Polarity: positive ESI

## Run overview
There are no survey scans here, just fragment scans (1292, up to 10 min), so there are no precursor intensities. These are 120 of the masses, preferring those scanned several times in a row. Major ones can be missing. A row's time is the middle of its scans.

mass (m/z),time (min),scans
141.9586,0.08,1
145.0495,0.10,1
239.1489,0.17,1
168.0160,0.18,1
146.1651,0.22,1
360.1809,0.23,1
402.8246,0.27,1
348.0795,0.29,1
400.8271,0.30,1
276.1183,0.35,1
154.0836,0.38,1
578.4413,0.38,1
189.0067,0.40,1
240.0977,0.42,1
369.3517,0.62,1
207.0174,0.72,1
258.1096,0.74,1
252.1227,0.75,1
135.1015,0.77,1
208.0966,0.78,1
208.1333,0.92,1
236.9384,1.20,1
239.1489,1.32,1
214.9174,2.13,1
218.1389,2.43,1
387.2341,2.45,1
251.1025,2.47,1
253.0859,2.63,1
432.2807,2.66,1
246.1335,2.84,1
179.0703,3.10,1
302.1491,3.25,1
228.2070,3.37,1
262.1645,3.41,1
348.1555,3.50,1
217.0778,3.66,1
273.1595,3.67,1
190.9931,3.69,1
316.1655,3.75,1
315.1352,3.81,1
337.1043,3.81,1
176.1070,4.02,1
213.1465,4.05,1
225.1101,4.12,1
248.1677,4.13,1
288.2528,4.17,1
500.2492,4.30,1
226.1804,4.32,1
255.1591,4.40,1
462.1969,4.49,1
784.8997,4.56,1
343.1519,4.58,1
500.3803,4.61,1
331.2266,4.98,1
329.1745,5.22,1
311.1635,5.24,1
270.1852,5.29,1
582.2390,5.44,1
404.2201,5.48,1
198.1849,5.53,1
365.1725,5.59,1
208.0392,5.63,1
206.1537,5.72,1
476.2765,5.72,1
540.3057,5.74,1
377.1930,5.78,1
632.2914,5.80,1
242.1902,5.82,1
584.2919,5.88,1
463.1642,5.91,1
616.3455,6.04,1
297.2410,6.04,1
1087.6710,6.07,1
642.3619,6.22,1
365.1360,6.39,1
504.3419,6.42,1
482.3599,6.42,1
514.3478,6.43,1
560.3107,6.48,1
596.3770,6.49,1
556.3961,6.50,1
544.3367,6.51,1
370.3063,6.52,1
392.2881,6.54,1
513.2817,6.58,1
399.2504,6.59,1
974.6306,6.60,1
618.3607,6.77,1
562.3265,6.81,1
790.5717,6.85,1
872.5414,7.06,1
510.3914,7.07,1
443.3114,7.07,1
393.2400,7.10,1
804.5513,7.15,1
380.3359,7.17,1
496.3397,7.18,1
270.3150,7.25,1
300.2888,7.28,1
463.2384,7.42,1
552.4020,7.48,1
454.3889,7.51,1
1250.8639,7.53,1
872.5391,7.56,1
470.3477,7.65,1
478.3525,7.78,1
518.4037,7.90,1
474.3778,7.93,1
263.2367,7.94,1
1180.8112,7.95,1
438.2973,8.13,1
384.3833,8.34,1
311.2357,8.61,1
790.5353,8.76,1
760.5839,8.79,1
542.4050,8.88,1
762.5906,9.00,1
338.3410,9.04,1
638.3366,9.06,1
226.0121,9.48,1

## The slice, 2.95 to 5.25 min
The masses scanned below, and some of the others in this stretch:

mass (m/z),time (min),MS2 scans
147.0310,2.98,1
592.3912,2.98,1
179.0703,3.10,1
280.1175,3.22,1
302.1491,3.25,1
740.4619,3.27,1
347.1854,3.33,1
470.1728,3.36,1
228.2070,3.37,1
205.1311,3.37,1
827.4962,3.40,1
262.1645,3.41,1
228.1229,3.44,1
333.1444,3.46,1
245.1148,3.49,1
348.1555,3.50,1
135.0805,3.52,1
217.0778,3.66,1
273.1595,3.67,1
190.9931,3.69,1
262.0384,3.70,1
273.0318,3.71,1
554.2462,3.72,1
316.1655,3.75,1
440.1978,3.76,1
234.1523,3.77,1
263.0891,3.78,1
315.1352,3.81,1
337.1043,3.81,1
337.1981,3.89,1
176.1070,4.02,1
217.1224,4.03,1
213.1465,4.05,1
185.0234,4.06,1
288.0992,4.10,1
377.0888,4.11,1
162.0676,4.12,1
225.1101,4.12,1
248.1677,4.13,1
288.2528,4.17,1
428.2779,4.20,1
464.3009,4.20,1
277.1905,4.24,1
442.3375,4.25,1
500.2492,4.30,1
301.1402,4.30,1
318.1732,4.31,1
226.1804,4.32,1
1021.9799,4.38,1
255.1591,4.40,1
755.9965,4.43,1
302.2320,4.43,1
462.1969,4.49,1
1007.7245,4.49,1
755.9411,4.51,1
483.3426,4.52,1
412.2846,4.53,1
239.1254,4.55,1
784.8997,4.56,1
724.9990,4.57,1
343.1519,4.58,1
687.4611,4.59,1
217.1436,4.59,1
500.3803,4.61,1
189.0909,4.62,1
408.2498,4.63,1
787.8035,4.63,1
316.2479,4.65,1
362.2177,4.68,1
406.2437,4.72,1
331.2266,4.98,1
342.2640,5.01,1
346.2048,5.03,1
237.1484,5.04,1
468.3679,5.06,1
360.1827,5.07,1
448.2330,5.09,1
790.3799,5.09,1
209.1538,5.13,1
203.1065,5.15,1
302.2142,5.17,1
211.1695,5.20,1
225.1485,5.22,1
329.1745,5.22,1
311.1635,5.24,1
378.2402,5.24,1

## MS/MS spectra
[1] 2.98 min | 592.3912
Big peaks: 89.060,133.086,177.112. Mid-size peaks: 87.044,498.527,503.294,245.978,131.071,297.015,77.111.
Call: Likely formula C26H54O13 ([M+NH4]+, ion C26H58NO13+). Estimated probability 0.75.
Chance of each structure for C26H54O13 [M+NH4]+:
CCOCCOCCOCCOCCOCCOCCOCCOCCOCCOCCOCCOCCO, p=43%
OCCOCCOCCOCCOCCOCCCCOCCOCCOCCOCCOCCOCCO, p=5%
not listed, p=52%

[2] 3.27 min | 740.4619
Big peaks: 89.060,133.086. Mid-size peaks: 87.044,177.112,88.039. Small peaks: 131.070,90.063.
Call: Fragment formulas: 133.086 C6H13O3+, 89.060 C4H9O2+, 87.044 C4H7O2+. [M+NH4]+ of C32H66O17, probably HO-PEG16-OH, OCCOCCOCCOCCOCCOCCOCCOCCOCCOCCOCCOCCOCCOCCOCCOCCO. Estimated probability 0.84.
Chance of each structure for C32H66O17 [M+NH4]+:
HO-PEG16-OH, OCCOCCOCCOCCOCCOCCOCCOCCOCCOCCOCCOCCOCCOCCOCCOCCO, p=84%
not listed, p=16%

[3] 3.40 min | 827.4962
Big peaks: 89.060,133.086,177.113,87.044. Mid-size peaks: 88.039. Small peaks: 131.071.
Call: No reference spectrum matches. No formula scored well. By mass alone: 133.086 C6H13O3+, 89.060 C4H9O2+, 88.039 C3H6NO2+, 87.044 C4H7O2+. Often a marker: 133.086 (polyethylene glycol unit), 89.060 (polyethylene glycol unit); isomers are possible.

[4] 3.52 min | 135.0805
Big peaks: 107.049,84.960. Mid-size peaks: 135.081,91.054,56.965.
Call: Best ion formula, uncertain: C9H11O+. This spectrum alone may not be enough to confirm it. Estimated probability 0.68.

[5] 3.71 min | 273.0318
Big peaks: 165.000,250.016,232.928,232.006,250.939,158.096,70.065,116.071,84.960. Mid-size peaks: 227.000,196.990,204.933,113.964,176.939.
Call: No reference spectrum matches. No formula scored well. By mass alone: 70.065 C4H8N+. Often a marker: 70.065 (proline immonium); isomers are possible.

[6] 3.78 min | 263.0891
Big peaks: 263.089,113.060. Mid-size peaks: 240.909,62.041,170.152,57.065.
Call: Best ion formula, uncertain: C12H16NaO5+. This scan alone may not settle the call. Estimated probability 0.70.

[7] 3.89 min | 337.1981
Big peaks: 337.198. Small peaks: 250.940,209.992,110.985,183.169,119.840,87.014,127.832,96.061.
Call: Best ion formula, uncertain: C17H30NaO5+. Another ion of the same compound would help confirm this.

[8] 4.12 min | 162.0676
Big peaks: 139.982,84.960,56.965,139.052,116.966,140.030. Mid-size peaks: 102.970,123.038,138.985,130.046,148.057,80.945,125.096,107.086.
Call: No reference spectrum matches. No formula scored well.

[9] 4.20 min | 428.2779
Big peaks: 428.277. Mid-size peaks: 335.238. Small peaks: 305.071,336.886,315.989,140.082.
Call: Best ion formula, uncertain: C26H38NO4+. May be an in-source fragment. Estimated probability 0.83.

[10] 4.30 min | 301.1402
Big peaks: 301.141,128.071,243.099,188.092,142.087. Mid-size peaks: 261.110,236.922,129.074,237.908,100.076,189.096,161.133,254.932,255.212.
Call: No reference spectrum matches. No formula scored well. By mass alone: 161.133 C12H17+, 142.087 C7H12NO2+, 128.071 C6H10NO2+, 100.076 C5H10NO+.

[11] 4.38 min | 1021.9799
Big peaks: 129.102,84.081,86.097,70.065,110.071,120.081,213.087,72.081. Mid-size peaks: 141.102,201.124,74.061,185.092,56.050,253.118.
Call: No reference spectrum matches. No formula scored well. By mass alone: 129.102 C6H13N2O+, 110.071 C5H8N3+, 86.097 C5H12N+, 84.081 C5H10N+, 70.065 C4H8N+. Often a marker: 110.071 (histidine immonium), 86.097 (leucine or isoleucine immonium), 84.081 (lysine or pipecolate immonium); isomers are possible.

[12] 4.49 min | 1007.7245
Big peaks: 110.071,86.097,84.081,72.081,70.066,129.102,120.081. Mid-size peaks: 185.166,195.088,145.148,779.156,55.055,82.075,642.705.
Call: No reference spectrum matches. No formula scored well. By mass alone: 110.071 C5H8N3+, 86.097 C5H12N+, 84.081 C5H10N+, 72.081 C4H10N+, 70.066 C4H8N+. Often a marker: 110.071 (histidine immonium), 86.097 (leucine or isoleucine immonium), 84.081 (lysine or pipecolate immonium); isomers are possible.

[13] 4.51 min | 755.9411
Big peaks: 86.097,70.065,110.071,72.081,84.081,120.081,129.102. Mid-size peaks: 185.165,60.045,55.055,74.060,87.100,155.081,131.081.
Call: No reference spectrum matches. No formula scored well. By mass alone: 110.071 C5H8N3+, 86.097 C5H12N+, 84.081 C5H10N+, 72.081 C4H10N+, 70.065 C4H8N+. Often a marker: 110.071 (histidine immonium), 84.081 (lysine or pipecolate immonium), 70.065 (proline immonium); isomers are possible.

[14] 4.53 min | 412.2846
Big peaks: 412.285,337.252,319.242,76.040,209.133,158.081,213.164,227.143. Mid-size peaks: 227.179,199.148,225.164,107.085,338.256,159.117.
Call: The ion is C26H38NO3+. Estimated probability 0.99.

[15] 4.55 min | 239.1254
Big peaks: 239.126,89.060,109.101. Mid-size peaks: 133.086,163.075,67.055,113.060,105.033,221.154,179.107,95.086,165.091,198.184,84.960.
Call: Likely formula C11H20O4 ([M+Na]+, ion C11H20NaO4+). Another ion of the same compound would help confirm this. Estimated probability 0.91.

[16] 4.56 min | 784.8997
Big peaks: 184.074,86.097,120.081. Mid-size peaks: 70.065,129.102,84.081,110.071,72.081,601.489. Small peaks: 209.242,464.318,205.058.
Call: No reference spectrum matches. No formula scored well. By mass alone: 129.102 C6H13N2O+, 120.081 C8H10N+, 86.097 C5H12N+, 84.081 C5H10N+, 70.065 C4H8N+. Often a marker: 120.081 (phenylalanine immonium), 84.081 (lysine or pipecolate immonium), 70.065 (proline immonium); isomers are possible.

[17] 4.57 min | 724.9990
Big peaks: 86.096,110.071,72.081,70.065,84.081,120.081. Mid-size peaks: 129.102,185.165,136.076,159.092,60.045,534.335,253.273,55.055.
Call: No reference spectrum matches. No formula scored well. By mass alone: 110.071 C5H8N3+, 86.096 C5H12N+, 84.081 C5H10N+, 72.081 C4H10N+, 70.065 C4H8N+. Often a marker: 110.071 (histidine immonium), 86.096 (leucine or isoleucine immonium), 84.081 (lysine or pipecolate immonium); isomers are possible.

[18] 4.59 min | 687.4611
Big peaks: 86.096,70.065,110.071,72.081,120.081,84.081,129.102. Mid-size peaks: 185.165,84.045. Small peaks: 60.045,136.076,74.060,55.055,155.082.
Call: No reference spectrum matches. No formula scored well. By mass alone: 120.081 C8H10N+, 110.071 C5H8N3+, 86.096 C5H12N+, 72.081 C4H10N+, 70.065 C4H8N+. Often a marker: 120.081 (phenylalanine immonium), 110.071 (histidine immonium), 86.096 (leucine or isoleucine immonium); isomers are possible.

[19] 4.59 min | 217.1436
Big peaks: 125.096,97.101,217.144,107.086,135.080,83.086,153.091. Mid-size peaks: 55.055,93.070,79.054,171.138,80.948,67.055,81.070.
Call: Appears at about the same time as scan 15, and the two masses fit one molecule, C11H20O4, as [M+Na]+ there and [M+H]+ here. Tentatively azelaic acid monoethyl ester, CCOC(=O)CCCCCCCC(=O)O (C11H20O4, [M+H]+). Estimated probability 0.54.
Chance of each structure for C11H20O4 [M+H]+:
azelaic acid monoethyl ester, CCOC(=O)CCCCCCCC(=O)O, p=54%
Undecanedioic acid, O=C(O)CCCCCCCCCC(=O)O, p=3%
not listed, p=43%

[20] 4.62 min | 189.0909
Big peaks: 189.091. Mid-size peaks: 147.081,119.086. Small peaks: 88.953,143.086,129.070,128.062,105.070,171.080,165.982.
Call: The ion is C12H13O2+. Estimated probability 1.00.

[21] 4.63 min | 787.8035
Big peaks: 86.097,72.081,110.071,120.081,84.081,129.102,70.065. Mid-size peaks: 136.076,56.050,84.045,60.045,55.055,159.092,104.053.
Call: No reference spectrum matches. No formula scored well. By mass alone: 120.081 C8H10N+, 110.071 C5H8N3+, 86.097 C5H12N+, 84.081 C5H10N+, 72.081 C4H10N+. Often a marker: 120.081 (phenylalanine immonium), 110.071 (histidine immonium), 84.081 (lysine or pipecolate immonium); isomers are possible.

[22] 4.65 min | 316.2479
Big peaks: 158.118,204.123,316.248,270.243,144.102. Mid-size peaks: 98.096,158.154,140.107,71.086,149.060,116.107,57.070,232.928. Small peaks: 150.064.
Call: The ion is C17H34NO4+. Estimated probability 0.99.

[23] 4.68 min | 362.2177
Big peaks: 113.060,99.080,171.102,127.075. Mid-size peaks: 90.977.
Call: Likely formula C17H28O7 ([M+NH4]+, ion C17H32NO7+). Estimated probability 0.99.

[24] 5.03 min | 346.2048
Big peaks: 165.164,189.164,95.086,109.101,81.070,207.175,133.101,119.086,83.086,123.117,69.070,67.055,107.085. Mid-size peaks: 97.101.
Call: The ion is C17H32NO4S+. Estimated probability 0.97.

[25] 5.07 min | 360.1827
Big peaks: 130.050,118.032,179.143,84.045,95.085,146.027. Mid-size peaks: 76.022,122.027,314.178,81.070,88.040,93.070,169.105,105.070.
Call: Likely formula C17H29NO5S ([M+H]+, ion C17H30NO5S+). Estimated probability 0.83.
Chance of each structure for C17H29NO5S [M+H]+:
CCCCCCCC=CC(CC(=O)O)SCC(NC(C)=O)C(=O)O (in silico), p=10%
CCCCCCCCC1OC(=O)CC1SCC(NC(C)=O)C(=O)O (in silico), p=3%
not listed, p=87%

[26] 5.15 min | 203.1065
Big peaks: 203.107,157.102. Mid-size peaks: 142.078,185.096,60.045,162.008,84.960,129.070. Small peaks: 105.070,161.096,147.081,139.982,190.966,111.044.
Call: The ion is C13H15O2+. Estimated probability 0.99.
Chance of each structure for C13H14O2 [M+H]+:
Incrustoporin, CCC1C=C(c2ccc(C)cc2)C(=O)O1, p=5%
CC1=C(C)C(c2ccc(C)cc2)OC1=O (in silico), p=5%
not listed, p=90%

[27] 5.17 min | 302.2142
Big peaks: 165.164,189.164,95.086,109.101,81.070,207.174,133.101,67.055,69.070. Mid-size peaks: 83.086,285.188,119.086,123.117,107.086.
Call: Fragment formulas: 189.164 C14H21+, 165.164 C12H21+. Best ion formula, uncertain: C16H32NO2S+. Estimated probability 0.81.

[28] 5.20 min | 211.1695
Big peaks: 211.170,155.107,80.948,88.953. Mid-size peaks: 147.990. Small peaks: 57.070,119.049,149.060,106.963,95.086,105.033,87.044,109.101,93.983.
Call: Likely formula C13H22O2 ([M+H]+, ion C13H23O2+).

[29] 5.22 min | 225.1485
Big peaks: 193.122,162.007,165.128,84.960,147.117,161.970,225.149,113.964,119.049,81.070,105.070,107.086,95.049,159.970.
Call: Peaks explained: 193.122 C12H17O2+, 165.128 C11H17O+. The ion is C13H21O3+. Estimated probability 0.99.
Chance of each structure for C13H20O3 [M+H]+:
Methyl jasmonate, CCC=CCC1C(=O)CCC1CC(=O)OC, p=38%
not listed, p=62%

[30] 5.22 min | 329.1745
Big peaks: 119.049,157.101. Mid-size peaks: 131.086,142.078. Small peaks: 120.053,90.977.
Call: Best ion formula, uncertain: C20H25O4+. Estimated probability 0.76.

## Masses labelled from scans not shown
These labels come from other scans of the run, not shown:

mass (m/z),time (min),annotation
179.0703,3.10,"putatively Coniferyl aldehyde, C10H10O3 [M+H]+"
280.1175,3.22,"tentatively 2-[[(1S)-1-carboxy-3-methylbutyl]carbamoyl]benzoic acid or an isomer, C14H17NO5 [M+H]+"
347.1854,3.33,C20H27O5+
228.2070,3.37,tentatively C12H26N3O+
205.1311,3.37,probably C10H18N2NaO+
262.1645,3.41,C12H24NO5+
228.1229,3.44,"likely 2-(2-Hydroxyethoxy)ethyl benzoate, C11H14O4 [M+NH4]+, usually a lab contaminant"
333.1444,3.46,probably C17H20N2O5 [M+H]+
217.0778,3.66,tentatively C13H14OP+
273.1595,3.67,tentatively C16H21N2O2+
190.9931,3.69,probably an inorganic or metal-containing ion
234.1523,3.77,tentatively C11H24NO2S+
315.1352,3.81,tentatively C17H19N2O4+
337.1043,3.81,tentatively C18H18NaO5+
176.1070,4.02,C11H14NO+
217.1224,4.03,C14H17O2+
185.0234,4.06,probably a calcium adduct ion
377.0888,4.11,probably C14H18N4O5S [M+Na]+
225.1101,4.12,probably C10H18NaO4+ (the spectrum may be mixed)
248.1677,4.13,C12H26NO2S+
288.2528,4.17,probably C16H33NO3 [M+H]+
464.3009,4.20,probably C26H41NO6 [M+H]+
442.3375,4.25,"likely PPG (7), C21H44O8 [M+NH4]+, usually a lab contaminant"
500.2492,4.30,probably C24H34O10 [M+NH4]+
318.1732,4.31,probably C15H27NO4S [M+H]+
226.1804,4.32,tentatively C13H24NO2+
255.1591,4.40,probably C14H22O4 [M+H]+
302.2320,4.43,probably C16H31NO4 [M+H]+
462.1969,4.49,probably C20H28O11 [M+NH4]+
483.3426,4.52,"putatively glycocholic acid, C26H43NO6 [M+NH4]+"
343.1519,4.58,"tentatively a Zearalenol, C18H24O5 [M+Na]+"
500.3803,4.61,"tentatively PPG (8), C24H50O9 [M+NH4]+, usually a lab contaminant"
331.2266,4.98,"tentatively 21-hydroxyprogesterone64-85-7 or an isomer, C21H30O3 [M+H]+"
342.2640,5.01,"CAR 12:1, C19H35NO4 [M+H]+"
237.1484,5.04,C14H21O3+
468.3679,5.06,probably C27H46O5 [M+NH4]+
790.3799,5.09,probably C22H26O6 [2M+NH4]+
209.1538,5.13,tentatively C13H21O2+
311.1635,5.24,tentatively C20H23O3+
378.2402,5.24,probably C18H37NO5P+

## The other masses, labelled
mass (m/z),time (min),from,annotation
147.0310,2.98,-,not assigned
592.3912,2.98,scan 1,probably C26H54O13 [M+NH4]+
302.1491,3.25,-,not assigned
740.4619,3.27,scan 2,"likely HO-PEG16-OH, C32H66O17 [M+NH4]+, usually a lab contaminant"
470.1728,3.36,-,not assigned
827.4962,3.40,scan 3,not assigned
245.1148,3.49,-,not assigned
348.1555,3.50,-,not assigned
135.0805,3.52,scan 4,tentatively C9H11O+
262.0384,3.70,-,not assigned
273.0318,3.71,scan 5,not assigned
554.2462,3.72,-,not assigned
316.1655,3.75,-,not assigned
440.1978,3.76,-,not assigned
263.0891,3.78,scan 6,tentatively C12H16NaO5+
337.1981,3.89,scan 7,tentatively C17H30NaO5+
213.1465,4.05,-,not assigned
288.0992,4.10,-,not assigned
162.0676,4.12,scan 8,not assigned
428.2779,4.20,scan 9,tentatively C26H38NO4+
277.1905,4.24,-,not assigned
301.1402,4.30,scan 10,not assigned
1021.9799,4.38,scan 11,not assigned
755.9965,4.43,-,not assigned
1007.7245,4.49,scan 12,not assigned
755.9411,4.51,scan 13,not assigned
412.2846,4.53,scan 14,C26H38NO3+
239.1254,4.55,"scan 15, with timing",probably [M+Na]+ of the molecule that gives 217.1436 (tentatively azelaic acid monoethyl ester)
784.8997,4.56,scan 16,not assigned
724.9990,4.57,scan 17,not assigned
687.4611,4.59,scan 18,not assigned
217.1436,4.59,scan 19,"tentatively azelaic acid monoethyl ester, C11H20O4 [M+H]+"
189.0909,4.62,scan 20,C12H13O2+
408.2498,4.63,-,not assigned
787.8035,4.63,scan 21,not assigned
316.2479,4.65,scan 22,C17H34NO4+
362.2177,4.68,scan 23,probably C17H28O7 [M+NH4]+
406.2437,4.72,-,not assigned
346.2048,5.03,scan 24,C17H32NO4S+
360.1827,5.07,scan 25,probably C17H29NO5S [M+H]+
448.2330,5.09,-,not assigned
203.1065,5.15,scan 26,C13H15O2+
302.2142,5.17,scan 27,tentatively C16H32NO2S+
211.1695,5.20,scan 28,probably C13H22O2 [M+H]+
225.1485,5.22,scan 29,C13H21O3+
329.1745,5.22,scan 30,tentatively C20H25O4+

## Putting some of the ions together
- At 4.59 min, 2 masses probably come from one molecule, tentatively azelaic acid monoethyl ester (C11H20O4): 217.1436 [M+H]+ and 239.1254 [M+Na]+.